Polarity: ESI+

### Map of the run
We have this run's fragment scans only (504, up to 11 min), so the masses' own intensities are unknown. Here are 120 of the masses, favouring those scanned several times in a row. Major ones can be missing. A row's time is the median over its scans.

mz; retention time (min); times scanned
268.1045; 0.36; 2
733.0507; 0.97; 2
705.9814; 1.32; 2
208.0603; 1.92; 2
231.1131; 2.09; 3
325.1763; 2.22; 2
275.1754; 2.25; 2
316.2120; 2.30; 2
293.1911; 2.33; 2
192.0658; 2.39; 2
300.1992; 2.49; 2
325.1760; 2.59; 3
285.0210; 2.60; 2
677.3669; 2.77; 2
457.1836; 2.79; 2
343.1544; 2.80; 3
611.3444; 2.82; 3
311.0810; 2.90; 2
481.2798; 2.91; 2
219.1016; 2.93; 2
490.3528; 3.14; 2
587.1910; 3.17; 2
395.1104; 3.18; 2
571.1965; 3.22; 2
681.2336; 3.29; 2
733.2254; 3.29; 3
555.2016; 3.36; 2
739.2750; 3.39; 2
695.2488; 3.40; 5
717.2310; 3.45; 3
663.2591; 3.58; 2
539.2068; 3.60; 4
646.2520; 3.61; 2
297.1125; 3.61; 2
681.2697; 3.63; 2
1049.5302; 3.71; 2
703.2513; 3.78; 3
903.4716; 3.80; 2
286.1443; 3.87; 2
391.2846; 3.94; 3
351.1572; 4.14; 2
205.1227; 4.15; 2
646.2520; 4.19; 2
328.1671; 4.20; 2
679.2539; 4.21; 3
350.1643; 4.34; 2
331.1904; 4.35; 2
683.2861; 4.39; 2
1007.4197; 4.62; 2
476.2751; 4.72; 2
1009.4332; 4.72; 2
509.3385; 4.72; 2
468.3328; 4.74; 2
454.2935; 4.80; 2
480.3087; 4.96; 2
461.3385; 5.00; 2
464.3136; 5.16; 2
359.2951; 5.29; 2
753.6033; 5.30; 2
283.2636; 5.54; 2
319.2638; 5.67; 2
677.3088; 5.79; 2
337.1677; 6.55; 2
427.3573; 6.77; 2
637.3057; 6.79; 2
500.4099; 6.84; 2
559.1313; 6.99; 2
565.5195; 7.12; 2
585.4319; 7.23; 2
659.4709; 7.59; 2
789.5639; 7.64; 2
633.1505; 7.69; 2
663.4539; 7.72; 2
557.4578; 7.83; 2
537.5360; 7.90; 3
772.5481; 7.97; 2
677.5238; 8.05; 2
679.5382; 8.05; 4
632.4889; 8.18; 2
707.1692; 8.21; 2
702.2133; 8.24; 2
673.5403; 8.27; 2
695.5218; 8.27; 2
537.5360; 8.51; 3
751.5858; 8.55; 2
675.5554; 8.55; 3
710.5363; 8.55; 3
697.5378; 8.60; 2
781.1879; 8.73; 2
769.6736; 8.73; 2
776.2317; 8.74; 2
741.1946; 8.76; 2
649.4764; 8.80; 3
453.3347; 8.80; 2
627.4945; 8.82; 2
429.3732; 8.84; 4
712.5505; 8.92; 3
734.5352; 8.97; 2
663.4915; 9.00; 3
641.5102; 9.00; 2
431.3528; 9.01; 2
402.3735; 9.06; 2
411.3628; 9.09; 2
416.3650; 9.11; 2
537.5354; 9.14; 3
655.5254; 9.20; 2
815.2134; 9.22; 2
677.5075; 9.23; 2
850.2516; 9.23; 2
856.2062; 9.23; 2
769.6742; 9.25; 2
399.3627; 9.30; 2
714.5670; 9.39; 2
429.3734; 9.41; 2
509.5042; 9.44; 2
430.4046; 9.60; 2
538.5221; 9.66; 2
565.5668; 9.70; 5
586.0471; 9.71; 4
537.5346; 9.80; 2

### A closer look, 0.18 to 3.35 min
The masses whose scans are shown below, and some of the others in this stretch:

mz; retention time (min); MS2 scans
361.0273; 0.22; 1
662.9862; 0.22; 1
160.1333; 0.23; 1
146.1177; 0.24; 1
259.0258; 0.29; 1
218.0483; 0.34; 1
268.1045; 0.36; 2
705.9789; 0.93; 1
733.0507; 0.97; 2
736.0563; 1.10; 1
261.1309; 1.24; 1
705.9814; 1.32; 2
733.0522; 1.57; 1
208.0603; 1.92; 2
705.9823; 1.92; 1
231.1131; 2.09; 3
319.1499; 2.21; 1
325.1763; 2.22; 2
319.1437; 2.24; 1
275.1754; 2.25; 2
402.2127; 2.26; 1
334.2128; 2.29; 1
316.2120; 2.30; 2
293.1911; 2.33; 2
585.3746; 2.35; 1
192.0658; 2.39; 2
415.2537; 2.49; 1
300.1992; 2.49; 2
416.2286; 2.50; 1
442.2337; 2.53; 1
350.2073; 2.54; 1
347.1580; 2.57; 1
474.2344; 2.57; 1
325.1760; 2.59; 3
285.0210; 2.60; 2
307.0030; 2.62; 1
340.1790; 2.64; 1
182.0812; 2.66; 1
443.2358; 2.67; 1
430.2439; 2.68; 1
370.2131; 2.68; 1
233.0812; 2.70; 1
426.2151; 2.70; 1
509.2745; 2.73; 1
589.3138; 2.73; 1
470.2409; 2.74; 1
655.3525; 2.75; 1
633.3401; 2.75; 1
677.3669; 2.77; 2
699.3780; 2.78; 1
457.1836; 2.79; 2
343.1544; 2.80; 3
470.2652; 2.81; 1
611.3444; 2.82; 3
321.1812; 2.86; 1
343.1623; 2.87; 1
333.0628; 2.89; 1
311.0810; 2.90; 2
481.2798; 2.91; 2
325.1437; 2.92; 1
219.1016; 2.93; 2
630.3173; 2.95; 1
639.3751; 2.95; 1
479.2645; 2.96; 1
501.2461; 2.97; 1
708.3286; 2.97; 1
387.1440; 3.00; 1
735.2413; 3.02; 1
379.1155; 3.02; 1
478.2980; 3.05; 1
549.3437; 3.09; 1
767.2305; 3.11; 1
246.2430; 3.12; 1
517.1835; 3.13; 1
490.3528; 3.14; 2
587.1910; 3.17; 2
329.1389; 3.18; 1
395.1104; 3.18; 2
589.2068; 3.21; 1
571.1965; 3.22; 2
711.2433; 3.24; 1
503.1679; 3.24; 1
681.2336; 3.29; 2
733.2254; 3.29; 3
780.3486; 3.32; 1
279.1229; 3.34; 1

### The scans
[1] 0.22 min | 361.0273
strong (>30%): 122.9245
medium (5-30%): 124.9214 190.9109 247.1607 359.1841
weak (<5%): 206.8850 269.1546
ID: Likely inorganic or metal-containing ion.

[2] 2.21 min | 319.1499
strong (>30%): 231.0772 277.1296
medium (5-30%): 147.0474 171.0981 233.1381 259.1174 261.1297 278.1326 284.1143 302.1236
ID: Tentative composition C14H19N6O3+.
Peaks:
231.0772 C12H11N2O3+ (C2H8N4 lost)
277.1296 C13H17N4O3+ (CH2N2 lost)
284.1143 C14H14N5O2+ (H2O + NH3 lost)

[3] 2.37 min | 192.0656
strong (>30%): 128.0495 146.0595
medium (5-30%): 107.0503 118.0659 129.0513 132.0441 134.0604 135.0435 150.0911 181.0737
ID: [M+H]+ of C10H9NO3, probably (2-oxo-2,3-dihydro-1H-indol-3-yl)acetic acid, O=C(O)CC1C(O)=Nc2ccccc21. Likely class: Indoles and derivatives.
Peaks:
118.0659 C8H8N+ (C2H2O3 lost)
128.0495 C9H6N+ (CH2O2 + H2O lost)
132.0441 C8H6NO+ (piece *C1C(O)=Nc2ccccc21)
134.0604 C8H8NO+ (piece *C1C(O)=Nc2ccccc21)
135.0435 C8H7O2+ (C2H3NO lost)
146.0595 C9H8NO+ (CH2O2 lost)
Ranked candidates for C10H9NO3 [M+H]+:
(2-oxo-2,3-dihydro-1H-indol-3-yl)acetic acid, O=C(O)CC1C(O)=Nc2ccccc21 (0.86)
other (0.14)

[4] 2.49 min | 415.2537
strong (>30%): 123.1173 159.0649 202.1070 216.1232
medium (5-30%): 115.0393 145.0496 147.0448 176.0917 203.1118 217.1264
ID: Ion formula C18H39O10+; adduct and structure open. This scan alone may not settle the call. Much of the strong signal is not assigned to this ion.

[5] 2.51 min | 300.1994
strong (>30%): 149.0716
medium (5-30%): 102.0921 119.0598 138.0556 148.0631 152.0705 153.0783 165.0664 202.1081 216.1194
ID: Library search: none. No formula scored well.

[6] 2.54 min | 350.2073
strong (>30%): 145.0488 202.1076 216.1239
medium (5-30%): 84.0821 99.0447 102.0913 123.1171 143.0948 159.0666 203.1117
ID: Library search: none. Candidate ion formulas, none certain: C18H28N3O4+, score 0.20. By mass alone: 159.0666 C8H7N4+, 123.1171 C9H15+, 102.0913 C5H12NO+, 99.0447 C5H7O2+.

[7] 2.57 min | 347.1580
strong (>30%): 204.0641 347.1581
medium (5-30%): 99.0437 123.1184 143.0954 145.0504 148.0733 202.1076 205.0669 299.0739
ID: Tentative composition C16H24N2NaO5+. Another ion of the same compound would help confirm this.
Peaks:
99.0437 C5H7O2+
145.0504 C6H9O4+
148.0733 C7H11NNaO+ (C9H13NO4 lost)
202.1076 C9H16NO4+ (C7H8NNaO lost)
204.0641 C9H11NNaO3+ (C7H13NO2 lost)
347.1581 C16H24N2NaO5+ precursor

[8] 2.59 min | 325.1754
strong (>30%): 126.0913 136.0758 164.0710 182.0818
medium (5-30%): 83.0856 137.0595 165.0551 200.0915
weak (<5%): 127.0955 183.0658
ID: Tentative composition C16H25N2O5+.
Peaks:
83.0856 C6H11+
126.0913 C7H12NO+ (C9H13NO4 lost)
136.0758 C8H10NO+ (C8H15NO4 lost)
137.0595 C8H9O2+ (C8H16N2O3 lost)
164.0710 C9H10NO2+ (C7H15NO3 lost)
165.0551 C9H9O3+ (C7H16N2O2 lost)
182.0818 C9H12NO3+ (C7H13NO2 lost)
183.0658 C9H11O4+ (C7H14N2O lost)
200.0915 C9H14NO4+ (C7H11NO lost)

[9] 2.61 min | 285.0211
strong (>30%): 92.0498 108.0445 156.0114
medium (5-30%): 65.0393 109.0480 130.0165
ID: [M+H]+, C10H9ClN4O2S, S(=O)(=O)(Nc1ccc(Cl)nn1)c1ccc(N)cc1, Sulfachloropyridazine [level 2]. (Benzenoids / Benzene and substituted derivatives).
Peaks:
65.0393 C5H5+
92.0498 C6H6N+ (piece *c1ccc(N)cc1)
108.0445 C6H6NO+ (C4H4ClN3OS lost)
130.0165 C4H5ClN3+ (piece *Nc1ccc(Cl)nn1)
156.0114 C6H6NO2S+ (piece *S(=O)(=O)c1ccc(N)cc1)

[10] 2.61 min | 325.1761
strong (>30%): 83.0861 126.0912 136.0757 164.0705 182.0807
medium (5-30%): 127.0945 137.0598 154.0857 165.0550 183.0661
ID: Tentative composition C16H25N2O5+.
Peaks:
83.0861 C6H11+
126.0912 C7H12NO+ (C9H13NO4 lost)
136.0757 C8H10NO+ (C8H15NO4 lost)
137.0598 C8H9O2+ (C8H16N2O3 lost)
154.0857 C8H12NO2+ (C8H13NO3 lost)
164.0705 C9H10NO2+ (C7H15NO3 lost)
165.0550 C9H9O3+ (C7H16N2O2 lost)
182.0807 C9H12NO3+ (C7H13NO2 lost)
183.0661 C9H11O4+ (C7H14N2O lost)

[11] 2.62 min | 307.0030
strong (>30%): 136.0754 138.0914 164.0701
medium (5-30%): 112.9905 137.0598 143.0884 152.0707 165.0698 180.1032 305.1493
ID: Appears at about the same time as scan 9, and the two masses fit one molecule, C10H9ClN4O2S, as [M+H]+ there and [M+Na]+ here. Without that clue: Tentative composition C20H3O4+. May be an in-source fragment. Much of the strong signal is not assigned to this ion.

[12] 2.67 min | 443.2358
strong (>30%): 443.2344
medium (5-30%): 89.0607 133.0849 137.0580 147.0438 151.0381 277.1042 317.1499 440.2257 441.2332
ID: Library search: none. No formula scored well.

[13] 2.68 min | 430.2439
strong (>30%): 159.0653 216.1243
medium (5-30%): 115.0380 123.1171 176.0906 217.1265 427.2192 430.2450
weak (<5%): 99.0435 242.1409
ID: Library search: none. No formula scored well. By mass alone: 159.0653 C7H11O4+, 123.1171 C9H15+.

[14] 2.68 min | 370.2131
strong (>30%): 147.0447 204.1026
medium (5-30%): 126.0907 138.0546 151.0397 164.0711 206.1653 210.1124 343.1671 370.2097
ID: Ion C21H28N3O3+, likely [M+H]+ of C21H27N3O3; structure open. This scan alone may not settle the call.
Peaks:
126.0907 C7H12NO+
138.0546 C7H8NO2+
147.0447 C9H7O2+
151.0397 C8H7O3+
164.0711 C9H10NO2+
204.1026 C12H14NO2+ (C9H14N2O lost)
206.1653 C12H20N3+ (C9H8O3 lost)
210.1124 C11H16NO3+ (C10H12N2 lost)
370.2097 C21H28N3O3+ precursor

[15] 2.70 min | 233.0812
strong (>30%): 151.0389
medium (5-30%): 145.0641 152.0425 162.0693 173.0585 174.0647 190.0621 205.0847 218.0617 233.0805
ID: Tentative composition C13H13O4+. Another ion of the same compound would help confirm this.
Peaks:
145.0641 C10H9O+ (C3H4O3 lost)
151.0389 C8H7O3+ (C5H6O lost)
190.0621 C11H10O3+•
233.0805 C13H13O4+ precursor

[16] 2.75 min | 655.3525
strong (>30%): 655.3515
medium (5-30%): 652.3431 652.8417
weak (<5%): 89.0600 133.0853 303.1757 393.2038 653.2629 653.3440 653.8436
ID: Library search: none. No formula scored well. By mass alone: 89.0600 C4H9O2+. Possible markers: 89.0600 (polyethylene glycol unit).

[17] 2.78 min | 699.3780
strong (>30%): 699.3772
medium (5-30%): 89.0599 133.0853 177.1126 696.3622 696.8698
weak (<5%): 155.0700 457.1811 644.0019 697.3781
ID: Tentative composition C30H60NaO16+.
Peaks:
89.0599 C4H9O2+
133.0853 C6H13O3+
155.0700 C8H11O3+
177.1126 C8H17O4+
699.3772 C30H60NaO16+ precursor

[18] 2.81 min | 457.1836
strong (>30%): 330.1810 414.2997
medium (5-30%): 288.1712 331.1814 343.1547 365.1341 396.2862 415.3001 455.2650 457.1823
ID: Ion formula C23H30NaO8+; adduct and structure open. This scan alone may not settle the call. Much of the strong signal is not assigned to this ion.

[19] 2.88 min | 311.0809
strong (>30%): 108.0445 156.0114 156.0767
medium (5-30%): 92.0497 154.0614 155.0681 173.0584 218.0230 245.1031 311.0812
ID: [M+H]+ of C12H14N4O4S, probably Sulfadimethoxine, COc1cc(NS(=O)(=O)c2ccc(N)cc2)nc(OC)n1. Likely class: Benzene and substituted derivatives.
Peaks:
92.0497 C6H6N+ (piece *c1ccc(N)cc1)
108.0445 C6H6NO+
154.0614 C6H8N3O2+ (piece *Nc1cc(OC)nc(OC)n1)
156.0114 C6H6NO2S+ (piece *S(=O)(=O)c1ccc(N)cc1)
156.0767 C6H10N3O2+ (piece *Nc1cc(OC)nc(OC)n1)
218.0230 C6H8N3O4S+ (piece *S(=O)(=O)Nc1cc(OC)nc(OC)n1)
245.1031 C12H13N4O2+ (H2O2S lost)
311.0812 C12H15N4O4S+ precursor
Ranked candidates for C12H14N4O4S [M+H]+:
Sulfadimethoxine, COc1cc(NS(=O)(=O)c2ccc(N)cc2)nc(OC)n1 (0.79)
sulphamoprine, COc1cc(OC)nc(NS(=O)(=O)c2ccc(N)cc2)n1 (0.09)
Sulfadoxine, COc1ncnc(NS(=O)(=O)c2ccc(N)cc2)c1OC (0.05)
other (0.07)

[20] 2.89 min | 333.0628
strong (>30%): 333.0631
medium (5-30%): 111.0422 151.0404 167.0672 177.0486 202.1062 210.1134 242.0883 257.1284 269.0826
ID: Comes out with scan 19, and the two masses fit one molecule, C12H14N4O4S, as [M+H]+ there and [M+Na]+ here. That would make the ion C12H14N4NaO4S+.

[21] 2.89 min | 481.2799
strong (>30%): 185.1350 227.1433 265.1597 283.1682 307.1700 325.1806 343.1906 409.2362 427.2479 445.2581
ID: Tentative composition C26H41O8+. This scan alone may not settle the call.
Peaks:
227.1433 C16H19O+
409.2362 C26H33O4+
427.2479 C26H35O5+ (3 H2O lost)
445.2581 C26H37O6+ (2 H2O lost)

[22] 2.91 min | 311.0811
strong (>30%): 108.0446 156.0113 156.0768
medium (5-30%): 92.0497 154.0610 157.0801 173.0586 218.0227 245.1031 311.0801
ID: [M+H]+ of C12H14N4O4S, probably Sulfadimethoxine, COc1cc(NS(=O)(=O)c2ccc(N)cc2)nc(OC)n1. Likely class: Benzene and substituted derivatives.
Peaks:
92.0497 C6H6N+ (piece *c1ccc(N)cc1)
108.0446 C6H6NO+
154.0610 C6H8N3O2+ (piece *Nc1cc(OC)nc(OC)n1)
156.0113 C6H6NO2S+ (piece *S(=O)(=O)c1ccc(N)cc1)
156.0768 C6H10N3O2+ (piece *Nc1cc(OC)nc(OC)n1)
173.0586 C9H7N3O+•
218.0227 C6H8N3O4S+ (piece *S(=O)(=O)Nc1cc(OC)nc(OC)n1)
245.1031 C12H13N4O2+ (H2O2S lost)
311.0801 C12H15N4O4S+ precursor
Ranked candidates for C12H14N4O4S [M+H]+:
Sulfadimethoxine, COc1cc(NS(=O)(=O)c2ccc(N)cc2)nc(OC)n1 (0.79)
sulphamoprine, COc1cc(OC)nc(NS(=O)(=O)c2ccc(N)cc2)n1 (0.09)
Sulfadoxine, COc1ncnc(NS(=O)(=O)c2ccc(N)cc2)c1OC (0.05)
other (0.07)

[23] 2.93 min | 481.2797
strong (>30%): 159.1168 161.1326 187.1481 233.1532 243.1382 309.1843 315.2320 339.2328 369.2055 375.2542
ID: Tentative composition C26H41O8+.
Peaks:
159.1168 C12H15+
161.1326 C12H17+
187.1481 C14H19+
233.1532 C15H21O2+
243.1382 C16H19O2+
315.2320 C21H31O2+ (C5H10O6 lost)
339.2328 C23H31O2+
369.2055 C23H29O4+
375.2542 C23H35O4+ (C3H6O4 lost)

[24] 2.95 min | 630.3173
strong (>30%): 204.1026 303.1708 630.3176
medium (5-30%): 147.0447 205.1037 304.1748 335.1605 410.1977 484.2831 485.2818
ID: Ion C36H44N3O7+, likely [M+H]+ of C36H43N3O7; structure open. This scan alone may not settle the call.
Peaks:
147.0447 C9H7O2+
204.1026 C12H14NO2+
303.1708 C17H23N2O3+
335.1605 C17H23N2O5+
410.1977 C24H28NO5+
485.2818 C31H37N2O3+ (C5H7NO4 lost)
630.3176 C36H44N3O7+ precursor

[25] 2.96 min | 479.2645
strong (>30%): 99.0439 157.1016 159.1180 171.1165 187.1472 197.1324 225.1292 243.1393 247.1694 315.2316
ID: Ion formula C26H39O8+; adduct and structure open.

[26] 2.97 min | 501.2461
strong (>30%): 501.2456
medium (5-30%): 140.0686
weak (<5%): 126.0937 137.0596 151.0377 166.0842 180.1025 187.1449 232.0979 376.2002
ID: Tentative composition C26H38NaO8+. This scan alone may not settle the call.

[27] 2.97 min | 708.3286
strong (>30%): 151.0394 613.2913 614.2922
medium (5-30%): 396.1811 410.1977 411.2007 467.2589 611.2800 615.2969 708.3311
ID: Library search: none. Candidate ion formulas, none certain: C41H46N3O8+, score 0.08.

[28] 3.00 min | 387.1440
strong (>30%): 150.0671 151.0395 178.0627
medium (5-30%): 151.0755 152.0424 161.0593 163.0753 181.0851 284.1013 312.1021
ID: Tentative composition C21H23O7+.
Peaks:
150.0671 C9H10O2+•
151.0395 C8H7O3+
151.0755 C9H11O2+
161.0593 C10H9O2+
163.0753 C10H11O2+
178.0627 C10H10O3+•
181.0851 C10H13O3+

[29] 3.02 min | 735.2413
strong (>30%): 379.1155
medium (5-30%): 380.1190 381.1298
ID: Tentative composition C40H40NaO12+.
Peaks:
379.1155 C20H20NaO6+
381.1298 C20H22NaO6+

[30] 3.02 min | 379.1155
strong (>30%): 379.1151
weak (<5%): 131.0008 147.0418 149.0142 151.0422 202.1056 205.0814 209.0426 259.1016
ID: Tentative composition C20H20NaO6+. This scan alone may not settle the call.

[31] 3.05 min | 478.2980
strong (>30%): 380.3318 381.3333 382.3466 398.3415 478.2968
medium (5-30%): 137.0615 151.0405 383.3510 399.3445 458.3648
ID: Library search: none. No formula scored well. Losses from the precursor: SO3 to 398.3415.

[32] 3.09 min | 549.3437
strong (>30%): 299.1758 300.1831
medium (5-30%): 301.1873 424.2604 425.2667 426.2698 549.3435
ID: Ion C32H45N4O4+, likely [M+H]+ of C32H44N4O4; structure open. Likely class: Tetrapyrroles and derivatives. This scan alone may not settle the call.
Peaks:
299.1758 C18H23N2O2+
300.1831 C18H24N2O2+•
424.2604 C25H34N3O3+ (C7H11NO lost)
425.2667 C25H35N3O3+•
549.3435 C32H45N4O4+ precursor

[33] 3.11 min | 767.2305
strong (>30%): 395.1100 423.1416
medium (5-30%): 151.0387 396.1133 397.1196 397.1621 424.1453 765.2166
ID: Tentative composition C40H40NaO14+.
Peaks:
151.0387 C8H7O3+
395.1100 C20H20NaO7+
397.1621 C21H26NaO6+
423.1416 C22H24NaO7+

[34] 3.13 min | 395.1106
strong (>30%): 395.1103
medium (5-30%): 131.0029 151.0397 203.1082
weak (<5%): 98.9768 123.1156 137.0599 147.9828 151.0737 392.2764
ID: Tentative composition C20H20NaO7+.

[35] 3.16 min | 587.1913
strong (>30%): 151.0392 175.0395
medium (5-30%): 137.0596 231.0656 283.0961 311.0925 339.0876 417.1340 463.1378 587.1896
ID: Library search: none. Candidate ion formulas, none certain: C33H31O10+, score 0.80. Under C33H31O10+: assigned ions: 463.1378 C26H23O8+, 417.1340 C25H21O6+, 339.0876 C19H15O6+, 311.0925 C18H15O5+, 283.0961 C17H15O4+, 231.0656 C13H11O4+, 175.0395 C10H7O3+, 151.0392 C8H7O3+, 137.0596 C8H9O2+.

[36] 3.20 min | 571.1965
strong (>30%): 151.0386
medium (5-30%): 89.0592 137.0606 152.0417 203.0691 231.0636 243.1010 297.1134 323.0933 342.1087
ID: Tentative composition C33H31O9+.
Peaks:
137.0606 C8H9O2+
151.0386 C8H7O3+
243.1010 C15H15O3+
297.1134 C18H17O4+

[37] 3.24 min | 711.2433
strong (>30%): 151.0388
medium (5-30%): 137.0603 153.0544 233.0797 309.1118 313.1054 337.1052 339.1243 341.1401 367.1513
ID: Tentative composition C40H39O12+. This scan alone may not settle the call.
Peaks:
137.0603 C8H9O2+
151.0388 C8H7O3+
153.0544 C8H9O3+
309.1118 C19H17O4+
339.1243 C20H19O5+

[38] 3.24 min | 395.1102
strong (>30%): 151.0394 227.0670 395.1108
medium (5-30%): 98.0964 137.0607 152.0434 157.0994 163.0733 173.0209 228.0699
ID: Tentative composition C20H20NaO7+.
Peaks:
137.0607 C8H9O2+
151.0394 C8H7O3+
163.0733 C8H12NaO2+
173.0209 C8H6NaO3+
395.1108 C20H20NaO7+ precursor

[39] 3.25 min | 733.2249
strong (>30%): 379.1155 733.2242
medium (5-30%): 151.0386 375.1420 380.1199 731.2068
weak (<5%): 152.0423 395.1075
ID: Tentative composition C40H38NaO12+. Another ion of the same compound would help confirm this.
Peaks:
151.0386 C8H7O3+
375.1420 C18H24NaO7+
379.1155 C20H20NaO6+
395.1075 C29H15O2+
733.2242 C40H38NaO12+ precursor

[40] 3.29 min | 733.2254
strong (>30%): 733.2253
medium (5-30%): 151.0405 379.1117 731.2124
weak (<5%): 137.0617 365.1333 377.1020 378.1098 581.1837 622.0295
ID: Tentative composition C40H38NaO12+.

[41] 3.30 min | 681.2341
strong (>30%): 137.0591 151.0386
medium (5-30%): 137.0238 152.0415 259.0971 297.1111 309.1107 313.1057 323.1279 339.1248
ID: Tentative composition C39H37O11+.
Peaks:
137.0238 C7H5O3+
137.0591 C8H9O2+
151.0386 C8H7O3+
259.0971 C15H15O4+
297.1111 C18H17O4+
323.1279 C20H19O4+

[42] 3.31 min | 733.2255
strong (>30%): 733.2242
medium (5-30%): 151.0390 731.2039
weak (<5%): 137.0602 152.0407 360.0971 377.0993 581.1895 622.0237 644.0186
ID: Tentative composition C40H38NaO12+. Another ion of the same compound would help confirm this.

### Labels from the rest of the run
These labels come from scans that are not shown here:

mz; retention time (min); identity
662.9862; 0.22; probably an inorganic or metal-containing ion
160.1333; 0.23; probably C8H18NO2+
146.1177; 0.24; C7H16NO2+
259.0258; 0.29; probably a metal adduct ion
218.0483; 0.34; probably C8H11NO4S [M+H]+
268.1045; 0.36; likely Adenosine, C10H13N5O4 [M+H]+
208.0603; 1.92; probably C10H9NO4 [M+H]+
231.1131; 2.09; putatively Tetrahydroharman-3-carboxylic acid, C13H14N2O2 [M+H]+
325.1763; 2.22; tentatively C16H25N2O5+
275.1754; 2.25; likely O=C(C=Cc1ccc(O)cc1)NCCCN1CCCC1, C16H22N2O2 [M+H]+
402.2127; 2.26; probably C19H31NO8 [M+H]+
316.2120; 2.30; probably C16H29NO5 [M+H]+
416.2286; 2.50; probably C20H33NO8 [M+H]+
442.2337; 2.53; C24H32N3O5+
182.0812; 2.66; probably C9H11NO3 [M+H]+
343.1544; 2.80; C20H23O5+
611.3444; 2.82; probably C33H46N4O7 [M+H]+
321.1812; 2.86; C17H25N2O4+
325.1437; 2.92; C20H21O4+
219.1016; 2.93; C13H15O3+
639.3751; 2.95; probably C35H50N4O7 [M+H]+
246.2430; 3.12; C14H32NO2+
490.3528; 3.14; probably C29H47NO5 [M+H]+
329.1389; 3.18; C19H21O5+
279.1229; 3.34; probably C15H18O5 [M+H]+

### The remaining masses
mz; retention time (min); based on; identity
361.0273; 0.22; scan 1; probably an inorganic or metal-containing ion
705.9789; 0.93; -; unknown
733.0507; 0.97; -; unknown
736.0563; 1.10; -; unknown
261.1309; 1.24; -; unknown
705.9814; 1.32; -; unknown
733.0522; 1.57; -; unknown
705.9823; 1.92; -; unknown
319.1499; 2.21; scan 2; tentatively C14H19N6O3+
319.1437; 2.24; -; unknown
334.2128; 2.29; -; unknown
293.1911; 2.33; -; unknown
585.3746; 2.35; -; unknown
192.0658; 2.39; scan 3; likely (2-oxo-2,3-dihydro-1H-indol-3-yl)acetic acid, C10H9NO3 [M+H]+
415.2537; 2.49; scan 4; probably C18H39O10+ (the spectrum may be mixed)
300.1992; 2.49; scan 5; unknown
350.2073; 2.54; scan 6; unknown
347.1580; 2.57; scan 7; tentatively C16H24N2NaO5+
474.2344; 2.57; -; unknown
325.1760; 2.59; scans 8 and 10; tentatively C16H25N2O5+
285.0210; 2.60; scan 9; putatively Sulfachloropyridazine, C10H9ClN4O2S [M+H]+, often an added standard
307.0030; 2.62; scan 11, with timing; tentatively C20H3O4+ (the spectrum may be mixed), though it may just be [M+Na]+ of the molecule that gives 285.0210 (putatively Sulfachloropyridazine), often an added standard
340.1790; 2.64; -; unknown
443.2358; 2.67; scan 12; unknown
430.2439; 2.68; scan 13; unknown
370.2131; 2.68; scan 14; probably C21H27N3O3 [M+H]+
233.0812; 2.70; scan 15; tentatively C13H13O4+
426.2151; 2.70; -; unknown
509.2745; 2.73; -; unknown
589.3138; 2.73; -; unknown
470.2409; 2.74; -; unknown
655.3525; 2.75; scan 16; unknown
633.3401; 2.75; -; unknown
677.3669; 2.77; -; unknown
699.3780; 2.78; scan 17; tentatively C30H60NaO16+
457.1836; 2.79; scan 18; probably C23H30NaO8+ (the spectrum may be mixed)
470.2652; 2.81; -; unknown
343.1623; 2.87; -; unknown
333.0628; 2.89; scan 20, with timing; probably [M+Na]+ of the molecule that gives 311.0810 (likely Sulfadimethoxine), often an added standard
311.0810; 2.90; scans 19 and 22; likely Sulfadimethoxine, C12H14N4O4S [M+H]+, often an added standard
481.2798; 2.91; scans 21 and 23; tentatively C26H41O8+
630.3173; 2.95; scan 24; probably C36H43N3O7 [M+H]+
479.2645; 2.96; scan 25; probably C26H39O8+
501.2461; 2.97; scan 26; tentatively C26H38NaO8+
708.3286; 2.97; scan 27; unknown
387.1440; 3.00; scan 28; tentatively C21H23O7+
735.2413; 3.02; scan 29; tentatively C40H40NaO12+
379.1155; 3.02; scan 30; tentatively C20H20NaO6+
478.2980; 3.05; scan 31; unknown
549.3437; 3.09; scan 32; probably C32H44N4O4 [M+H]+
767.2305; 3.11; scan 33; tentatively C40H40NaO14+
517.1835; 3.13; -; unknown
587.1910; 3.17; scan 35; unknown
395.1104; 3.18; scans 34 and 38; tentatively C20H20NaO7+
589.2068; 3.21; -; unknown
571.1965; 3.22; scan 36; tentatively C33H31O9+
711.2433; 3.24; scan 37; tentatively C40H39O12+
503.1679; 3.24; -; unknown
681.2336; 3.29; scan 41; tentatively C39H37O11+
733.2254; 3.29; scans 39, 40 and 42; tentatively C40H38NaO12+
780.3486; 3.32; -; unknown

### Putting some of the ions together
- At 2.90 min, 2 masses probably come from one molecule, likely Sulfadimethoxine (C12H14N4O4S), often an added standard: 311.0810 [M+H]+ and 333.0628 [M+Na]+.